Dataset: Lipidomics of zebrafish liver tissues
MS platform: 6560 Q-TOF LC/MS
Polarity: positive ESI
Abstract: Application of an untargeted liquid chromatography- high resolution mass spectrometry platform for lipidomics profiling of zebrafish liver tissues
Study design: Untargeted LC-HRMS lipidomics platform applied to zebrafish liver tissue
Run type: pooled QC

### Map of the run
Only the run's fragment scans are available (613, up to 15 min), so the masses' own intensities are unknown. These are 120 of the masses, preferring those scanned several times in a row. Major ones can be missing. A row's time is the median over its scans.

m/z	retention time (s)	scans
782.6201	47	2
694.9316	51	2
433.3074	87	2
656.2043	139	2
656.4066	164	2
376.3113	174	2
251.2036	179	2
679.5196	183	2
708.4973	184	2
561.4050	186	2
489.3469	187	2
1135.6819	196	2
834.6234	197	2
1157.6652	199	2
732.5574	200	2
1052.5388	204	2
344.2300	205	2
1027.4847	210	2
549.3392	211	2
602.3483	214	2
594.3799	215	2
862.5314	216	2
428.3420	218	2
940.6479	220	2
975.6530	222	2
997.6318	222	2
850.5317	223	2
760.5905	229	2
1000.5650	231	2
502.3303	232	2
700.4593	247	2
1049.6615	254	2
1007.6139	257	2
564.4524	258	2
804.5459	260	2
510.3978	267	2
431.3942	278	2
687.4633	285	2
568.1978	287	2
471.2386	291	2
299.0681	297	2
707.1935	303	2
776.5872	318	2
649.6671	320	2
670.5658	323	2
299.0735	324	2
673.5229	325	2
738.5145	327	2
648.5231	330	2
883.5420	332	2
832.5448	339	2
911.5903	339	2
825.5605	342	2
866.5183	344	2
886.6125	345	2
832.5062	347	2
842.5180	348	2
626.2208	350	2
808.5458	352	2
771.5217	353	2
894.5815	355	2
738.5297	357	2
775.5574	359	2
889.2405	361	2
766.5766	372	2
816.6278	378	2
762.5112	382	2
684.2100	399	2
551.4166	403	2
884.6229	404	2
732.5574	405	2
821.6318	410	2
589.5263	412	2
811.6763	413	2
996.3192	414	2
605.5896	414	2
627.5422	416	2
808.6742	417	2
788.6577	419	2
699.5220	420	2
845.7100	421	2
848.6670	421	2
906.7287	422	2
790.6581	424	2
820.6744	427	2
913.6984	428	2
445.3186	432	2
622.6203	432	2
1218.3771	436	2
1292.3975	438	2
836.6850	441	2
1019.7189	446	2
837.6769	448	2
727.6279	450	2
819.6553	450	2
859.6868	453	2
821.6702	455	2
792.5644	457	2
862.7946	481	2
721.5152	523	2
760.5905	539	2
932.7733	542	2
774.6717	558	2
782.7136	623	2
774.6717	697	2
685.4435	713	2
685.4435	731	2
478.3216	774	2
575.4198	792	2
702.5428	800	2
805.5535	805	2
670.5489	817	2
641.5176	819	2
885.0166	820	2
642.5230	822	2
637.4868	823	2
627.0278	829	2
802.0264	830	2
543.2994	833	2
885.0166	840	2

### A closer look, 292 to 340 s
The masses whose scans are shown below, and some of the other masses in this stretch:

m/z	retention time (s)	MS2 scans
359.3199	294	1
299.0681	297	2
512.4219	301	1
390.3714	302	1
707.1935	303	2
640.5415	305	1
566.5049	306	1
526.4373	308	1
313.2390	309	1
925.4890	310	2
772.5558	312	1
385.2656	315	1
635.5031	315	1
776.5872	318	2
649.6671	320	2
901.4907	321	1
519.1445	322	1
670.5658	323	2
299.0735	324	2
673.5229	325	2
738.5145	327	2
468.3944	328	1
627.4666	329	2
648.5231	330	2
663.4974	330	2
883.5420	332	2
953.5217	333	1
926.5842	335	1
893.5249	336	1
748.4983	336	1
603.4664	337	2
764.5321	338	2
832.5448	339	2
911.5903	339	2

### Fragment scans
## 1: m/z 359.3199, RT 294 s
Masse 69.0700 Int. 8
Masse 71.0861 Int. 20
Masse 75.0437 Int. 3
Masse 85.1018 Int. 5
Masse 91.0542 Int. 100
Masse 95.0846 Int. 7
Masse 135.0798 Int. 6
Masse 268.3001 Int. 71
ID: A weak lead: MG 18:0, C21H42O4, [M+H]+.
Peaks: 69.0700 C5H9+; 71.0861 C5H11+; 85.1018 C6H13+; 91.0542 C7H7+; 95.0846 C7H11+; 135.0798 C9H11O+

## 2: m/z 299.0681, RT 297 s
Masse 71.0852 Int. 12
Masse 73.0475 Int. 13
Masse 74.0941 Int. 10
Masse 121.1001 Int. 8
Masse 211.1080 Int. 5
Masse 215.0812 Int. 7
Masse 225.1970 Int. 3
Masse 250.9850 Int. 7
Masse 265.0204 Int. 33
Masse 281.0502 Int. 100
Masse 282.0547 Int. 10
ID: Reads as siloxane background ion.

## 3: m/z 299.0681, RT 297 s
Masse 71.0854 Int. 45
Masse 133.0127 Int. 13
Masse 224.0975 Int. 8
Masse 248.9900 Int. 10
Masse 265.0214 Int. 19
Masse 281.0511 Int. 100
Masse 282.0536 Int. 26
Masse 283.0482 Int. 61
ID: Reads as siloxane background ion.

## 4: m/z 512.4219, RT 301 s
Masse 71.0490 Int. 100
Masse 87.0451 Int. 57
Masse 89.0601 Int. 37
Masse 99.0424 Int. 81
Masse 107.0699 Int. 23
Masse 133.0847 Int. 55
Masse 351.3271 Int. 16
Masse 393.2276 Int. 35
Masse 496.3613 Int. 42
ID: Small ions: 107.0699 C4H11O3+, 89.0601 C4H9O2+. Commonly read as 89.0601 (polyethylene glycol unit), though other structures fit. No confident formula. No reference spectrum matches.

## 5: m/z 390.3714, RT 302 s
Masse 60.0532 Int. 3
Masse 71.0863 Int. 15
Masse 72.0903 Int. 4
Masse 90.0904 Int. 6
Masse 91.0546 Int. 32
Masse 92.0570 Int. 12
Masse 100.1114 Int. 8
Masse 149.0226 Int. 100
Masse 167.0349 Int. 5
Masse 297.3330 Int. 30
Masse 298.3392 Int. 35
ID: Small ions: 100.1114 C6H14N+, 91.0546 C7H7+, 90.0904 C4H12NO+, 71.0863 C5H11+. Commonly read as 91.0546 (benzyl or tropylium), though other structures fit. No confident formula. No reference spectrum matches.

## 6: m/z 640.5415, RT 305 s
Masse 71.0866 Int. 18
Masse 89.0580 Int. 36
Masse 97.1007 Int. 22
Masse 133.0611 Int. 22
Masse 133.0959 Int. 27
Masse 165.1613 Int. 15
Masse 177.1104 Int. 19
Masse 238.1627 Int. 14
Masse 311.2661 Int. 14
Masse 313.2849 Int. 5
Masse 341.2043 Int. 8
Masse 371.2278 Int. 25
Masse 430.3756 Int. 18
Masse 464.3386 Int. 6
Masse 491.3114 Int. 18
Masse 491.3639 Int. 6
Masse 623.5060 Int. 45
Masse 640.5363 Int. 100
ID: Tentative composition C34H74NO9+. This scan alone may not settle the call.

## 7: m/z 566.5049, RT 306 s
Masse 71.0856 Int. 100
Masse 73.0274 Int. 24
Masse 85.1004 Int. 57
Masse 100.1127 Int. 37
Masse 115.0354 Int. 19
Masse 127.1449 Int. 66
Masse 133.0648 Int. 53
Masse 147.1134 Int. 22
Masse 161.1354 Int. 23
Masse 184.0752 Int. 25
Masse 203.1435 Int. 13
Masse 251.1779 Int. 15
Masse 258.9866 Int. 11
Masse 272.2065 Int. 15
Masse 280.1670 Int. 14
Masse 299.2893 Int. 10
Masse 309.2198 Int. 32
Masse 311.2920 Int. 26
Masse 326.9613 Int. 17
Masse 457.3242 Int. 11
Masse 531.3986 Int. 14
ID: Small ions: 100.1127 C6H14N+, 85.1004 C6H13+, 73.0274 C3H5O2+, 71.0856 C5H11+. No confident formula. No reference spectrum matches.

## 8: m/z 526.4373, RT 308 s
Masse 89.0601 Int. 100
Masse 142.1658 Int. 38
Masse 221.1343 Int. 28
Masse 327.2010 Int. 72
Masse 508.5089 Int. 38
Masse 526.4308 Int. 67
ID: Tentative composition C27H60NO8+. This scan alone may not settle the call.
Ranked candidates for C27H56O8 [M+NH4]+: CCCCCCCCCCCCCOCCOCCOCCOCCOCCOCCOCCO, p=0.10; CCCCCCCCCCCC(C)OCCOCCOCCOCCOCCOCCOCCO (in silico), p=0.03; something else, p=0.87
Peaks: 327.2010 C14H31O8+; 526.4308 precursor

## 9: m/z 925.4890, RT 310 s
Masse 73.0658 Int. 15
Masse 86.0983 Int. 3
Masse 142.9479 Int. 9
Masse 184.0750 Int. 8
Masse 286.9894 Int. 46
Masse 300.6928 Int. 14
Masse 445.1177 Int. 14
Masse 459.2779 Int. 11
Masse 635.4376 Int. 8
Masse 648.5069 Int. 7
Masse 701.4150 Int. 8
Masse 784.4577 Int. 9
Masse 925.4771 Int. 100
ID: Neutral losses: C2H8NO4P to 784.4577. Small ions: 73.0658 C4H9O+. No confident formula. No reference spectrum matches.

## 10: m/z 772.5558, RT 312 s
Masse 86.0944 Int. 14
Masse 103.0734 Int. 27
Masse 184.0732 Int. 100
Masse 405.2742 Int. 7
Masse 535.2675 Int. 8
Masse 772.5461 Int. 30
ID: Likely formula C42H78NO9P ([M+H]+, ion C42H79NO9P+).
Peaks: 184.0732 C5H15NO4P+; 405.2742 C21H42O5P+; 772.5461 precursor

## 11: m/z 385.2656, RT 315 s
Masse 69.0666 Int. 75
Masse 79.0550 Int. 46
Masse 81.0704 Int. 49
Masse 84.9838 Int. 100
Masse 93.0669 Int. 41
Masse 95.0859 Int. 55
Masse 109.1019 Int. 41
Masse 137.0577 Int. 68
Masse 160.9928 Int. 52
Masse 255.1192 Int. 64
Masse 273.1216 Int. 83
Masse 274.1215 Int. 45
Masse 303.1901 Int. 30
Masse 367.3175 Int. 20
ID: Small ions: 109.1019 C8H13+, 95.0859 C7H11+, 81.0704 C6H9+, 79.0550 C6H7+. No confident formula. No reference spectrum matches.

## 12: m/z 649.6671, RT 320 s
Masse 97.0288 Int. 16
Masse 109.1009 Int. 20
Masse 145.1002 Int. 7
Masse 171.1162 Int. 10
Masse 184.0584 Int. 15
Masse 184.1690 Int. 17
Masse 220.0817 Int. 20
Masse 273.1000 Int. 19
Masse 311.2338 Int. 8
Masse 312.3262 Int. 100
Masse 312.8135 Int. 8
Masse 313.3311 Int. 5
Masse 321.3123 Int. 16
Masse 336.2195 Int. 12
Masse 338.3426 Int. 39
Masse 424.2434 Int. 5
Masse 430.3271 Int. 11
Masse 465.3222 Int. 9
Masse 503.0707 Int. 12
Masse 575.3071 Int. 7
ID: Tentative composition C42H85N2O2+. This scan alone may not settle the call.
Peaks: 97.0288 C5H5O2+; 109.1009 C8H13+; 145.1002 C11H13+; 171.1162 C13H15+; 184.1690 C11H22NO+; 312.3262 C20H42NO+; 338.3426 C22H44NO+

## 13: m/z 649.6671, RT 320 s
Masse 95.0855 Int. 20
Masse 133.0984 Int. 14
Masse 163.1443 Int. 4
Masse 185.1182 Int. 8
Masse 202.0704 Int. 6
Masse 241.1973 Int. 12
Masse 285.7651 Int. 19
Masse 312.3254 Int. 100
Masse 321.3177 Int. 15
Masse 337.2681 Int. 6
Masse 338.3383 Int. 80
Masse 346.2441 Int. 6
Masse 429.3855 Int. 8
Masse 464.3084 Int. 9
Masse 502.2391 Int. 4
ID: Tentative composition C42H85N2O2+. This scan alone may not settle the call.

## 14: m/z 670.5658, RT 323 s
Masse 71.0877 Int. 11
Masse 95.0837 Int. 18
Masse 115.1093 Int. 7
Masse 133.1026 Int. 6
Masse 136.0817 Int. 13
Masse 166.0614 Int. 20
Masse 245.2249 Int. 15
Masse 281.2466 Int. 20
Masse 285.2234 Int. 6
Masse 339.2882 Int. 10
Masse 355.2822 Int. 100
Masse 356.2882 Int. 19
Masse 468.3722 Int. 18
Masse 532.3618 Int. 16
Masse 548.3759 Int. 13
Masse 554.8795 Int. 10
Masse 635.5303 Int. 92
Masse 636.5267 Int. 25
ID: Tentative composition C39H76NO7+. This scan alone may not settle the call.

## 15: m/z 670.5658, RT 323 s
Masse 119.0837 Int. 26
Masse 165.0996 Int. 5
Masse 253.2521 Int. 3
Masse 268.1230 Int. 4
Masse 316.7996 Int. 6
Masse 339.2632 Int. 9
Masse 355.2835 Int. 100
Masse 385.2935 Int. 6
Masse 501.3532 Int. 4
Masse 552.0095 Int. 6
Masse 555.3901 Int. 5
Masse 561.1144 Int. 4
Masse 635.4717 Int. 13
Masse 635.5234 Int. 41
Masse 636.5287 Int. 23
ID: Tentative composition C39H76NO7+.
Peaks: 355.2835 C21H39O4+; 385.2935 C22H41O5+; 635.5234 C39H71O6+ (H2O + NH3 lost); 636.5287 C39H72O6+•

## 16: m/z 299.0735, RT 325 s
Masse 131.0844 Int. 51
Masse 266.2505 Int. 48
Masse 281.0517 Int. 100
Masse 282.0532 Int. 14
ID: Reads as siloxane background ion. This scan alone may not settle the call.

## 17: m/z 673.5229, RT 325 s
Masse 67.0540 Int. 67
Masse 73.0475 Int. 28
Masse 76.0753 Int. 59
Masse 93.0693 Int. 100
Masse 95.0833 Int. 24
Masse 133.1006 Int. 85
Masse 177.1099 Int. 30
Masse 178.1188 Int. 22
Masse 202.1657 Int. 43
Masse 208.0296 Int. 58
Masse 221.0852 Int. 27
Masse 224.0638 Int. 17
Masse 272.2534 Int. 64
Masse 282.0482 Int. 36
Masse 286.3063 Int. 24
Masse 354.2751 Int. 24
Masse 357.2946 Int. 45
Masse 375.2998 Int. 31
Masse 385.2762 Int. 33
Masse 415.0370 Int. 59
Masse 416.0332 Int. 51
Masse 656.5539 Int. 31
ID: Small ions: 133.1006 C10H13+, 93.0693 C7H9+, 76.0753 C3H10NO+, 67.0540 C5H7+. No confident formula. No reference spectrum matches.

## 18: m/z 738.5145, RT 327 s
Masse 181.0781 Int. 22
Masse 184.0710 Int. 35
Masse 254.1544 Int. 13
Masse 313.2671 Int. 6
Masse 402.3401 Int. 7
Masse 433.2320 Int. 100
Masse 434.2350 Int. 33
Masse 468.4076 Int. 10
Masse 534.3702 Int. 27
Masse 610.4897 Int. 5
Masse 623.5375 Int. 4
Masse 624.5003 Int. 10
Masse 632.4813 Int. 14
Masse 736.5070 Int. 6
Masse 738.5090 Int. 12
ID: Tentative composition C41H73NO8P+.
Peaks: 254.1544 C17H20NO+; 433.2320 C21H38O7P+; 534.3702 C31H53NO4P+; 624.5003 C40H66NO4+; 632.4813 C38H67NO4P+

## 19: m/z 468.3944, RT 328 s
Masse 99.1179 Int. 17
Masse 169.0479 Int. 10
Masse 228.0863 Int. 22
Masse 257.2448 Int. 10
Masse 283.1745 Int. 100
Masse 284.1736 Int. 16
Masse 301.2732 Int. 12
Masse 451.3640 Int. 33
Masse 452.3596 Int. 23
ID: Tentative composition C24H54NO7+.
Peaks: 283.1745 C12H27O7+; 451.3640 C24H51O7+ (NH3 lost); 452.3596 C23H50NO7+ (CH4 lost)

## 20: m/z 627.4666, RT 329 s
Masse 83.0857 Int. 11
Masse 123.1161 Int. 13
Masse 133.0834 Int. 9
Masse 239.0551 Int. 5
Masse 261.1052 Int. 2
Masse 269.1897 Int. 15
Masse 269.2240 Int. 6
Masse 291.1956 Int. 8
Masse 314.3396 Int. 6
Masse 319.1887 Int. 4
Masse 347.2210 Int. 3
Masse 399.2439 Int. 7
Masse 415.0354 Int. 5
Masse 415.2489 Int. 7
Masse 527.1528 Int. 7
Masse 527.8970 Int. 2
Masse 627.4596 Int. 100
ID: Tentative composition C37H64NaO6+. This scan alone may not settle the call.
Peaks: 83.0857 C6H11+; 123.1161 C9H15+; 239.0551 C11H11O6+; 269.1897 C19H25O+; 291.1956 C18H27O3+; 627.4596 precursor

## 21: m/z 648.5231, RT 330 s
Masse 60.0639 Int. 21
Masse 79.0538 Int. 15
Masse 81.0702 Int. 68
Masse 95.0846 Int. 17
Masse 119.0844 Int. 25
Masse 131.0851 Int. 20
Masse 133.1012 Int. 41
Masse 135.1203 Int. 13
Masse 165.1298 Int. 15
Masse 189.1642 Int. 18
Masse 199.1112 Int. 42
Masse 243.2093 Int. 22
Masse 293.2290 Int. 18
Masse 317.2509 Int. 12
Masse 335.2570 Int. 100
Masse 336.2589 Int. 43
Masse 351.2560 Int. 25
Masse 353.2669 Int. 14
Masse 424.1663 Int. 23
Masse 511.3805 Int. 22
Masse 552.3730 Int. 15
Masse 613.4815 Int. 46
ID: Tentative composition C39H70NO6+.
Peaks: 79.0538 C6H7+; 81.0702 C6H9+; 95.0846 C7H11+; 119.0844 C9H11+; 131.0851 C10H11+; 133.1012 C10H13+; 189.1642 C14H21+; 199.1112 C14H15O+; 243.2093 C18H27+; 335.2570 C21H35O3+; 351.2560 C24H33NO+•; 353.2669 C21H37O4+; 613.4815 C39H65O5+ (H2O + NH3 lost)

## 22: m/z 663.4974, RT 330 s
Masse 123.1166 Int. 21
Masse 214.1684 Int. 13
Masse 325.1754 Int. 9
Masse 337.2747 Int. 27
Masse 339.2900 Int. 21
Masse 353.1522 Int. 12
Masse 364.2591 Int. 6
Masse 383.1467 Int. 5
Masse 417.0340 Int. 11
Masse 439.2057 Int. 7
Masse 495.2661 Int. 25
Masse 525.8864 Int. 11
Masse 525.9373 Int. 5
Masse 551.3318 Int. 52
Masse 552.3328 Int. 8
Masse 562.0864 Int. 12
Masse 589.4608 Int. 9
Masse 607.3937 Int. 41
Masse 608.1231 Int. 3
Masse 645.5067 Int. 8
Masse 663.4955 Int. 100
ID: Tentative composition C36H68N2NaO7+. The call may need more than this one scan.

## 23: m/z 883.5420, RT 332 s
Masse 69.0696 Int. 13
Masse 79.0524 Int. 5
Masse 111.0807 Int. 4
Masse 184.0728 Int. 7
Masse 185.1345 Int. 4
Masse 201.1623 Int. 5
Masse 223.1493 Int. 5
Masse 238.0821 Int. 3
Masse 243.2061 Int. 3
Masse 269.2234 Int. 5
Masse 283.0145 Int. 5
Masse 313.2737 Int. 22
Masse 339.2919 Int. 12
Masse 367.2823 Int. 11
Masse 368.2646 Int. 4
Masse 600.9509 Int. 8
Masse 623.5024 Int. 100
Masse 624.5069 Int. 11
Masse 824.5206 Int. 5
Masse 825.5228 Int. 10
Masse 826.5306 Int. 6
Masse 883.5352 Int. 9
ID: Likely formula C47H79O13P ([M+H]+, ion C47H80O13P+).
Peaks: 69.0696 C5H9+; 201.1623 C15H21+; 223.1493 C17H19+; 283.0145 C15H8O4P+; 313.2737 C19H37O3+; 367.2823 C22H39O4+; 825.5228 C45H78O11P+ (C2H2O2 lost); 883.5352 precursor

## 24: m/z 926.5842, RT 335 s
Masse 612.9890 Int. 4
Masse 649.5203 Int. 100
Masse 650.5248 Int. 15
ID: phosphatidylinositol; PI 40:7; C49H81O13P; [M+NH4]+.

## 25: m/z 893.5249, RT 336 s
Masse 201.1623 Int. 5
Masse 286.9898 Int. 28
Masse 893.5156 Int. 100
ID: Likely formula C46H79O13P ([M+Na]+, ion C46H79NaO13P+). This scan alone may not settle the call.

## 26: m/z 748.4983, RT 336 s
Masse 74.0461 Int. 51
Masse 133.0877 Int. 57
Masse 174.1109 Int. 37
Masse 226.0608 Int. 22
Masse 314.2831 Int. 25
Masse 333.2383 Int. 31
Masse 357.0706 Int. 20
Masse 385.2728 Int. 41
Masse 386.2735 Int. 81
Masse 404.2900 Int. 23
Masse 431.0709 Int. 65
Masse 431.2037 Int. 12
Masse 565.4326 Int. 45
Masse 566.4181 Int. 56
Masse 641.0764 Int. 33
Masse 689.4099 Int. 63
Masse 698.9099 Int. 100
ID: Tentative composition C40H72NNaO8P+. This ion alone may not settle the call.
Peaks: 226.0608 C8H14NNaO3P+; 333.2383 C19H34NaO3+; 565.4326 C32H63NaO4P+; 689.4099 C37H63NaO8P+ (C3H9N lost)

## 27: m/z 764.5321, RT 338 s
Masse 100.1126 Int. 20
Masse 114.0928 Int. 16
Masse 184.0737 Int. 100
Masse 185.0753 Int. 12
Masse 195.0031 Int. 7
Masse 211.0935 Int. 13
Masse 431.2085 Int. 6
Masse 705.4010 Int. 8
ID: Composition C43H75NO8P+; not identified further. Likely class: Glycerophospholipids. This scan alone may not settle the call.
Peaks: 100.1126 C6H14N+; 184.0737 C5H15NO4P+

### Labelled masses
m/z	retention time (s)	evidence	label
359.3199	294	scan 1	tentatively MG 18:0, C21H42O4 [M+H]+
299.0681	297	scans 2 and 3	probably a siloxane background ion
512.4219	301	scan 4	unknown
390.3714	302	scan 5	unknown
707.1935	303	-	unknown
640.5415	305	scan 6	tentatively C34H74NO9+
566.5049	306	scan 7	unknown
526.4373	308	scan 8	tentatively C27H60NO8+
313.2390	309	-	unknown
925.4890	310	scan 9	unknown
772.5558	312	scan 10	probably C42H78NO9P [M+H]+
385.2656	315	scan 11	unknown
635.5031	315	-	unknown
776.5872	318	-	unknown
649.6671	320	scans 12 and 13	tentatively C42H85N2O2+
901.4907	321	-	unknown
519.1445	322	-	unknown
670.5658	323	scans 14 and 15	tentatively C39H76NO7+
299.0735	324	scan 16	probably a siloxane background ion
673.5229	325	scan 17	unknown
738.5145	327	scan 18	tentatively C41H73NO8P+
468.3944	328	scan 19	tentatively C24H54NO7+
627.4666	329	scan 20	tentatively C37H64NaO6+
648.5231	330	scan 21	tentatively C39H70NO6+
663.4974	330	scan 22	tentatively C36H68N2NaO7+
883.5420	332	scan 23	probably C47H79O13P [M+H]+
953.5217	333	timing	probably [M+2Na-H]+ of the molecule that gives 926.5842 (PI 40:7)
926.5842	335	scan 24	PI 40:7, C49H81O13P [M+NH4]+
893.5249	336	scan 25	probably C46H79O13P [M+Na]+
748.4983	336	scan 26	tentatively C40H72NNaO8P+
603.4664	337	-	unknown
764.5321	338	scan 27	probably C43H75NO8P+
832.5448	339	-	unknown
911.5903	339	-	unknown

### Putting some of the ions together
- At 335 s, 2 masses probably come from one molecule, PI 40:7 (C49H81O13P): 926.5842 [M+NH4]+ and 953.5217 [M+2Na-H]+.